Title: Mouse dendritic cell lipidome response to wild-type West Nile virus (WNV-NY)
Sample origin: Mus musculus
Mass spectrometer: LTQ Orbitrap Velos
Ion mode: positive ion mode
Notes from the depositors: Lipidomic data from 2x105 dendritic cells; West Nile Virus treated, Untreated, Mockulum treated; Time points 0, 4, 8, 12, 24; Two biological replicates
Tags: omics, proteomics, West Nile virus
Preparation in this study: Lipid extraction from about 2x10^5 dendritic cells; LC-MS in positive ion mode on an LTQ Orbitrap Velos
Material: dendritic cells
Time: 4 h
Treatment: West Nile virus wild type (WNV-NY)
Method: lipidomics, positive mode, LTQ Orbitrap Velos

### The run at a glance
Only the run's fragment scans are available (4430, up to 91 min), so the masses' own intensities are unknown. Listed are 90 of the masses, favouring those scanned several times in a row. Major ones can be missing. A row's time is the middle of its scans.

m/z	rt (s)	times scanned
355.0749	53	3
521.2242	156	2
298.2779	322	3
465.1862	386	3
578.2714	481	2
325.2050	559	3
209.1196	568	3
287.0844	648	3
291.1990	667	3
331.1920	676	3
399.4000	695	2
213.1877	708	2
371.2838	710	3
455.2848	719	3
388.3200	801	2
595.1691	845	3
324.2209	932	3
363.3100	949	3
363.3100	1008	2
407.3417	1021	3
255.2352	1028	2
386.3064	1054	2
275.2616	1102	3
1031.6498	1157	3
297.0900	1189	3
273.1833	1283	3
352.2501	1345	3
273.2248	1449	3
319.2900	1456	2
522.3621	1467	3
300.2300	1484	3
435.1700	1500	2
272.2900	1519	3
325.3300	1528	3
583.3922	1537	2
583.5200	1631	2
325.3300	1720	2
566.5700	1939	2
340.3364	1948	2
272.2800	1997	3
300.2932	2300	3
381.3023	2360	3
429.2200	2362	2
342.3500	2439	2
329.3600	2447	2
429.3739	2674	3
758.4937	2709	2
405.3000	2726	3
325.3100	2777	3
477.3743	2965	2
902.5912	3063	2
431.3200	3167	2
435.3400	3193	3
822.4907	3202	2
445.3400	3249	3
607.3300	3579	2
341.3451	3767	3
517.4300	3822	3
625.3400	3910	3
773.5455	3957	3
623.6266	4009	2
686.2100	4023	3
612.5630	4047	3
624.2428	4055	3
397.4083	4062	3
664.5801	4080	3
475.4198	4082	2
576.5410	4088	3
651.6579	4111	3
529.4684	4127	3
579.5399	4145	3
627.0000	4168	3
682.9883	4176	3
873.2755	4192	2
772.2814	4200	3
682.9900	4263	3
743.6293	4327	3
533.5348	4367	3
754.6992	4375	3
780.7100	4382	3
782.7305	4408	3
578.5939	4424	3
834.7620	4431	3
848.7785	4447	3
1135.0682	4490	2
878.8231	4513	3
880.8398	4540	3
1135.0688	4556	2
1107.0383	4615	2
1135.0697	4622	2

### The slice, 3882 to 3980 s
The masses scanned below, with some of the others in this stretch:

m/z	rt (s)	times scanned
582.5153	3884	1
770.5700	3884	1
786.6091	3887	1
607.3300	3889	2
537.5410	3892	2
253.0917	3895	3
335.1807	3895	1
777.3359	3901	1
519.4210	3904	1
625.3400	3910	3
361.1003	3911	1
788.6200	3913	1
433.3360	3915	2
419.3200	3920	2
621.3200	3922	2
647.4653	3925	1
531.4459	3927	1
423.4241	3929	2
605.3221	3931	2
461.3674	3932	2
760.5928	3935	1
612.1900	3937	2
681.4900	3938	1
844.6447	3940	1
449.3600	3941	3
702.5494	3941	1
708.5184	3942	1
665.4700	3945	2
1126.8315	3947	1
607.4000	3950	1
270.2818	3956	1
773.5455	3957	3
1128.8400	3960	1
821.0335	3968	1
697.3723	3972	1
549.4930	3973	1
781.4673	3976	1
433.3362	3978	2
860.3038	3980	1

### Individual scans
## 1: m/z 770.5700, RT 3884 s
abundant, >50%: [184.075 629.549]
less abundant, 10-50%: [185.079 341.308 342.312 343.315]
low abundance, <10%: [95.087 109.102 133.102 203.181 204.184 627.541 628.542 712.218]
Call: Precursor loses C2H8NO4P to 629.549. Low-mass fragments fit 95.087 C7H11+. No confident formula. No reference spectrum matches.

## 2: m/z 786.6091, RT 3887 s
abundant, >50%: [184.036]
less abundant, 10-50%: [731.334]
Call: Ion formula probably C44H85NO8P+.

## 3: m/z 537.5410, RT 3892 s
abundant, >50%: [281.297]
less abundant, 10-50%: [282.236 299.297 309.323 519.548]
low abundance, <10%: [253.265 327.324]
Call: Ion formula probably C34H69N2O2+. (p = 0.83).
Peak formulas, by exact mass: 253.265: C16H33N2+; 281.297: C18H37N2+; 299.297: C19H39O2+

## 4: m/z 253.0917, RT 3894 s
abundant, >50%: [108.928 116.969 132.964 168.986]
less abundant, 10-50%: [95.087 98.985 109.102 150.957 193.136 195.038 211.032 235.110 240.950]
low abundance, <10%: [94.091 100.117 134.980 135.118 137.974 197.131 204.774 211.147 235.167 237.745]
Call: Low-mass fragments fit 135.118 C10H15+, 109.102 C8H13+, 95.087 C7H11+. No confident formula. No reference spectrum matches.

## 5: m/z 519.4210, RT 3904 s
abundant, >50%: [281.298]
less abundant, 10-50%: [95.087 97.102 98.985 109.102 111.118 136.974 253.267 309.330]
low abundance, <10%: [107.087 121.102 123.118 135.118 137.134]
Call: Low-mass fragments fit 135.118 C10H15+, 123.118 C9H15+, 121.102 C9H13+, 111.118 C8H15+, 109.102 C8H13+, 97.102 C7H13+, 95.087 C7H11+. No confident formula. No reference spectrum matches.

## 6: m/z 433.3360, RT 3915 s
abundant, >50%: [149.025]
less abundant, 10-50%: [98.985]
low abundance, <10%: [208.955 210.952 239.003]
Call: Ion formula probably C27H45O4+. (p = 0.58).
Ranked candidates for C27H44O4 [M+H]+: 2-O-decyl 1-O-nonyl benzene-1,2-dicarboxylate, CCCCCCCCCCOC(=O)c1ccccc1C(=O)OCCCCCCCCC: 16%; other: 84%
Peak formulas, by exact mass: 149.025: C8H5O3+

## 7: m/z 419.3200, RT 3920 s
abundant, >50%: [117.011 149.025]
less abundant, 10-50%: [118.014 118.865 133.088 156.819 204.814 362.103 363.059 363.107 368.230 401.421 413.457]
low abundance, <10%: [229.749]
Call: Ion formula probably C26H43O4+. The call may need more than this one scan.

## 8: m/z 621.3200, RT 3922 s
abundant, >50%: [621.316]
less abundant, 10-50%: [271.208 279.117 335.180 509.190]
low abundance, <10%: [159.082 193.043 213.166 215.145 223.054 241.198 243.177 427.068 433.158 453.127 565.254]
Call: Likely formula C33H50O7P2 ([M+H]+, ion C33H51O7P2+). (p = 0.96). Likely class: Benzene and substituted derivatives.
Peak formulas, by exact mass: 159.082: C11H11O+; 213.166: C16H21+; 215.145: C15H19O+; 223.054: C11H12O3P+; 241.198: C18H25+; 243.177: C17H23O+; 271.208: C19H27O+; 279.117: C15H20O3P+; 335.180: C19H28O3P+; 433.158: C19H31O7P2+; 453.127: C21H27O7P2+; 509.190: C25H35O7P2+; 565.254: C29H43O7P2+; 621.316: precursor

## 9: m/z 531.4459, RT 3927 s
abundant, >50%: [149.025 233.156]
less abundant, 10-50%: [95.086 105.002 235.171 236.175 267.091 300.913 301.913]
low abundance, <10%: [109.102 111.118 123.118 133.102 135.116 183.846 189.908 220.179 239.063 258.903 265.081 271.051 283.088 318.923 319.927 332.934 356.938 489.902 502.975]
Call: Low-mass fragments fit 133.102 C10H13+, 123.118 C9H15+, 111.118 C8H15+, 109.102 C8H13+, 95.086 C7H11+. No confident formula. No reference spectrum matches.

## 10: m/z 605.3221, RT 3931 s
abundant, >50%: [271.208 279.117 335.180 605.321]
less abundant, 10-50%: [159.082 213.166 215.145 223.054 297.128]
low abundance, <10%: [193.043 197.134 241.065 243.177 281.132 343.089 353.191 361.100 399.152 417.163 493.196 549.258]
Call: Bis (2,4-di-tert-butylphenyl) pentaerythritol diphosphite, CC(C)(C)c1ccc(OP2OCC3(CO2)COP(Oc2ccc(C(C)(C)C)cc2C(C)(C)C)OC3)c(C(C)(C)C)c1 or a close isomer (C33H50O6P2, [M+H]+). (p = 0.91). Likely class: Benzene and substituted derivatives.
Ranked candidates for C33H50O6P2 [M+H]+: Bis (2,4-di-tert-butylphenyl) pentaerythritol diphosphite, CC(C)(C)c1ccc(OP2OCC3(CO2)COP(Oc2ccc(C(C)(C)C)cc2C(C)(C)C)OC3)c(C(C)(C)C)c1: 41%; other: 59%
Peak formulas, by exact mass: 159.082: C11H11O+; 197.134: C15H17+; 213.166: C16H21+; 215.145: C15H19O+; 223.054: C11H12O3P+; 243.177: C17H23O+; 271.208: C19H27O+; 279.117: C15H20O3P+; 281.132: C15H22O3P+; 335.180: C19H28O3P+; 343.089: C15H21O5P2+; 361.100: C15H23O6P2+; 399.152: C19H29O5P2+; 417.163: C19H31O6P2+; 493.196: C25H35O6P2+; 549.258: C29H43O6P2+; 605.321: precursor

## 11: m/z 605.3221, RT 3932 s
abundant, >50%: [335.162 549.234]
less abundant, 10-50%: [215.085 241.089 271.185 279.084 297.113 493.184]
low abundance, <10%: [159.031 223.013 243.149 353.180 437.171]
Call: Ion formula C33H51O6P2+; adduct and structure open. This scan alone may not settle the call.

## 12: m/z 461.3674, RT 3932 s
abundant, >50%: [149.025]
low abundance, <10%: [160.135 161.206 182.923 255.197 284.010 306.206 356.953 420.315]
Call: Ion formula probably C29H49O4+. (p = 0.71).
Ranked candidates for C29H48O4 [M+H]+: 1-O-decyl 2-O-undecyl benzene-1,2-dicarboxylate, CCCCCCCCCCCOC(=O)c1ccccc1C(=O)OCCCCCCCCCC: 17%; 1-O-decyl 2-O-(9-methyldecyl) benzene-1,2-dicarboxylate, CCCCCCCCCCOC(=O)c1ccccc1C(=O)OCCCCCCCCC(C)C: 7%; CCCCCCCCCCCCCCOC(=O)c1ccccc1C(=O)OC(C)CCC(C)C: 4%; 2-O-(8-methylnonyl) 1-O-undecyl benzene-1,2-dicarboxylate, CCCCCCCCCCCOC(=O)c1ccccc1C(=O)OCCCCCCCC(C)C: 4%; 1-O-butyl 2-O-heptadecyl benzene-1,2-dicarboxylate, CCCCCCCCCCCCCCCCCOC(=O)c1ccccc1C(=O)OCCCC: 3%; other: 65%
Peak formulas, by exact mass: 149.025: C8H5O3+; 255.197: C15H27O3+

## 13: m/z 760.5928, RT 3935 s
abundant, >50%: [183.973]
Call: Ion formula probably C42H83NO8P+. This scan alone may not settle the call. Much of the strong signal is not assigned to this ion.

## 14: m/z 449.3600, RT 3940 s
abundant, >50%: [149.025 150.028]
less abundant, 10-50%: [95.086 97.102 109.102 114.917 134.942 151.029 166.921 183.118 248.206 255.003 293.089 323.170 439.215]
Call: Low-mass fragments fit 109.102 C8H13+, 97.102 C7H13+, 95.086 C7H11+. No confident formula. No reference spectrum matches.

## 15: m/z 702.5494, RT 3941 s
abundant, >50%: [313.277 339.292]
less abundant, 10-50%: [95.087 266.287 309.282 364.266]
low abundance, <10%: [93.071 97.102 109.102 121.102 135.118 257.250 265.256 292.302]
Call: Ion formula C39H77NO7P+; adduct and structure open. (p = 0.99). Likely class: Glycerophospholipids.
Peak formulas, by exact mass: 93.071: C7H9+; 95.087: C7H11+; 97.102: C7H13+; 109.102: C8H13+; 121.102: C9H13+; 135.118: C10H15+; 257.250: C16H33O2+; 265.256: C18H33O+; 266.287: C18H36N+; 292.302: C20H38N+; 309.282: C20H37O2+; 313.277: C19H37O3+; 339.292: C21H39O3+

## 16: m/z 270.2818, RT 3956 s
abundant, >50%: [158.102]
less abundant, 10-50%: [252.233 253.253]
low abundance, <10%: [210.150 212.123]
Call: Ion formula probably C17H36NO+. Much of the strong signal is not assigned to this ion.

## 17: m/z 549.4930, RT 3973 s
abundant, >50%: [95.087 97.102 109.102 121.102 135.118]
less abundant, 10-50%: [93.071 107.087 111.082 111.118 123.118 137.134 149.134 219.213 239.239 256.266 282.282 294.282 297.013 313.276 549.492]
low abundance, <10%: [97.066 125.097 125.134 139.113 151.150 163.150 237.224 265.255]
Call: Likely formula C35H66O5 ([M+H-H2O]+, ion C35H65O4+). (p = 0.90). Likely class: Glycerolipids.
Peak formulas, by exact mass: 93.071: C7H9+; 95.087: C7H11+; 97.066: C6H9O+; 97.102: C7H13+; 107.087: C8H11+; 109.102: C8H13+; 111.082: C7H11O+; 111.118: C8H15+; 121.102: C9H13+; 123.118: C9H15+; 125.097: C8H13O+; 125.134: C9H17+; 135.118: C10H15+; 137.134: C10H17+; 139.113: C9H15O+; 149.134: C11H17+; 151.150: C11H19+; 163.150: C12H19+; 219.213: C16H27+; 237.224: C16H29O+; 239.239: C16H31O+; 265.255: C18H33O+; 313.276: C19H37O3+; 549.492: precursor

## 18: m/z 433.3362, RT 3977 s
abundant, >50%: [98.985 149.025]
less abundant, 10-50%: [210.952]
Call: Ion formula probably C27H45O4+. (p = 0.58).
Ranked candidates for C27H44O4 [M+H]+: 2-O-decyl 1-O-nonyl benzene-1,2-dicarboxylate, CCCCCCCCCCOC(=O)c1ccccc1C(=O)OCCCCCCCCC: 16%; other: 84%
Peak formulas, by exact mass: 149.025: C8H5O3+

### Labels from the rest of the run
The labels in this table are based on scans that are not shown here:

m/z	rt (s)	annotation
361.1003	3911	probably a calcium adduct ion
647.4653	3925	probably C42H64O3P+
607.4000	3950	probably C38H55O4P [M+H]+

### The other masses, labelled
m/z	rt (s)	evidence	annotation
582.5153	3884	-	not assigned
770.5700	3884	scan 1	not assigned
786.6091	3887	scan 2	tentatively C44H85NO8P+
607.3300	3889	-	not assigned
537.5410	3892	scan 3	tentatively C34H69N2O2+
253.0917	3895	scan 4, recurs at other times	not assigned (perhaps background, or a peak's tail)
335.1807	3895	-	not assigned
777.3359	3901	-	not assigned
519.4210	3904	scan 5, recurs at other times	not assigned (perhaps background, or a peak's tail)
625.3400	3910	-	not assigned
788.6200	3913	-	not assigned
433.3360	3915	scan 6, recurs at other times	tentatively C27H45O4+ (perhaps background, or a peak's tail)
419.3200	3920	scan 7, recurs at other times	tentatively C26H43O4+ (perhaps background, or a peak's tail)
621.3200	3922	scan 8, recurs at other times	probably C33H50O7P2 [M+H]+ (perhaps background, or a peak's tail)
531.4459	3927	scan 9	not assigned
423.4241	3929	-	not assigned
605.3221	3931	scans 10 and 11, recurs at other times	Bis (2,4-di-tert-butylphenyl) pentaerythritol diphosphite or an isomer, C33H50O6P2 [M+H]+, usually a lab contaminant (perhaps background, or a peak's tail)
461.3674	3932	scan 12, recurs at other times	tentatively C29H49O4+ (perhaps background, or a peak's tail)
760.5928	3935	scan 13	tentatively C42H83NO8P+ (the spectrum may be mixed)
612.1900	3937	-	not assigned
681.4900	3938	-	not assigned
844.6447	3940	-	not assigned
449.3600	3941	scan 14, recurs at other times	not assigned (perhaps background, or a peak's tail)
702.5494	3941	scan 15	C39H77NO7P+
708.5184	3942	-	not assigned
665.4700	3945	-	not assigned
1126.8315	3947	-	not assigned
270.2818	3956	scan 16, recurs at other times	tentatively C17H36NO+ (the spectrum may be mixed) (perhaps background, or a peak's tail)
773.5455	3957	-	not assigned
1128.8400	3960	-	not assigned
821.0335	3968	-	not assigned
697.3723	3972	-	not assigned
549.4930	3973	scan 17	probably C35H66O5 [M+H-H2O]+
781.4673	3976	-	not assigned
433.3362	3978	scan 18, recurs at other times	tentatively C27H45O4+ (perhaps background, or a peak's tail)
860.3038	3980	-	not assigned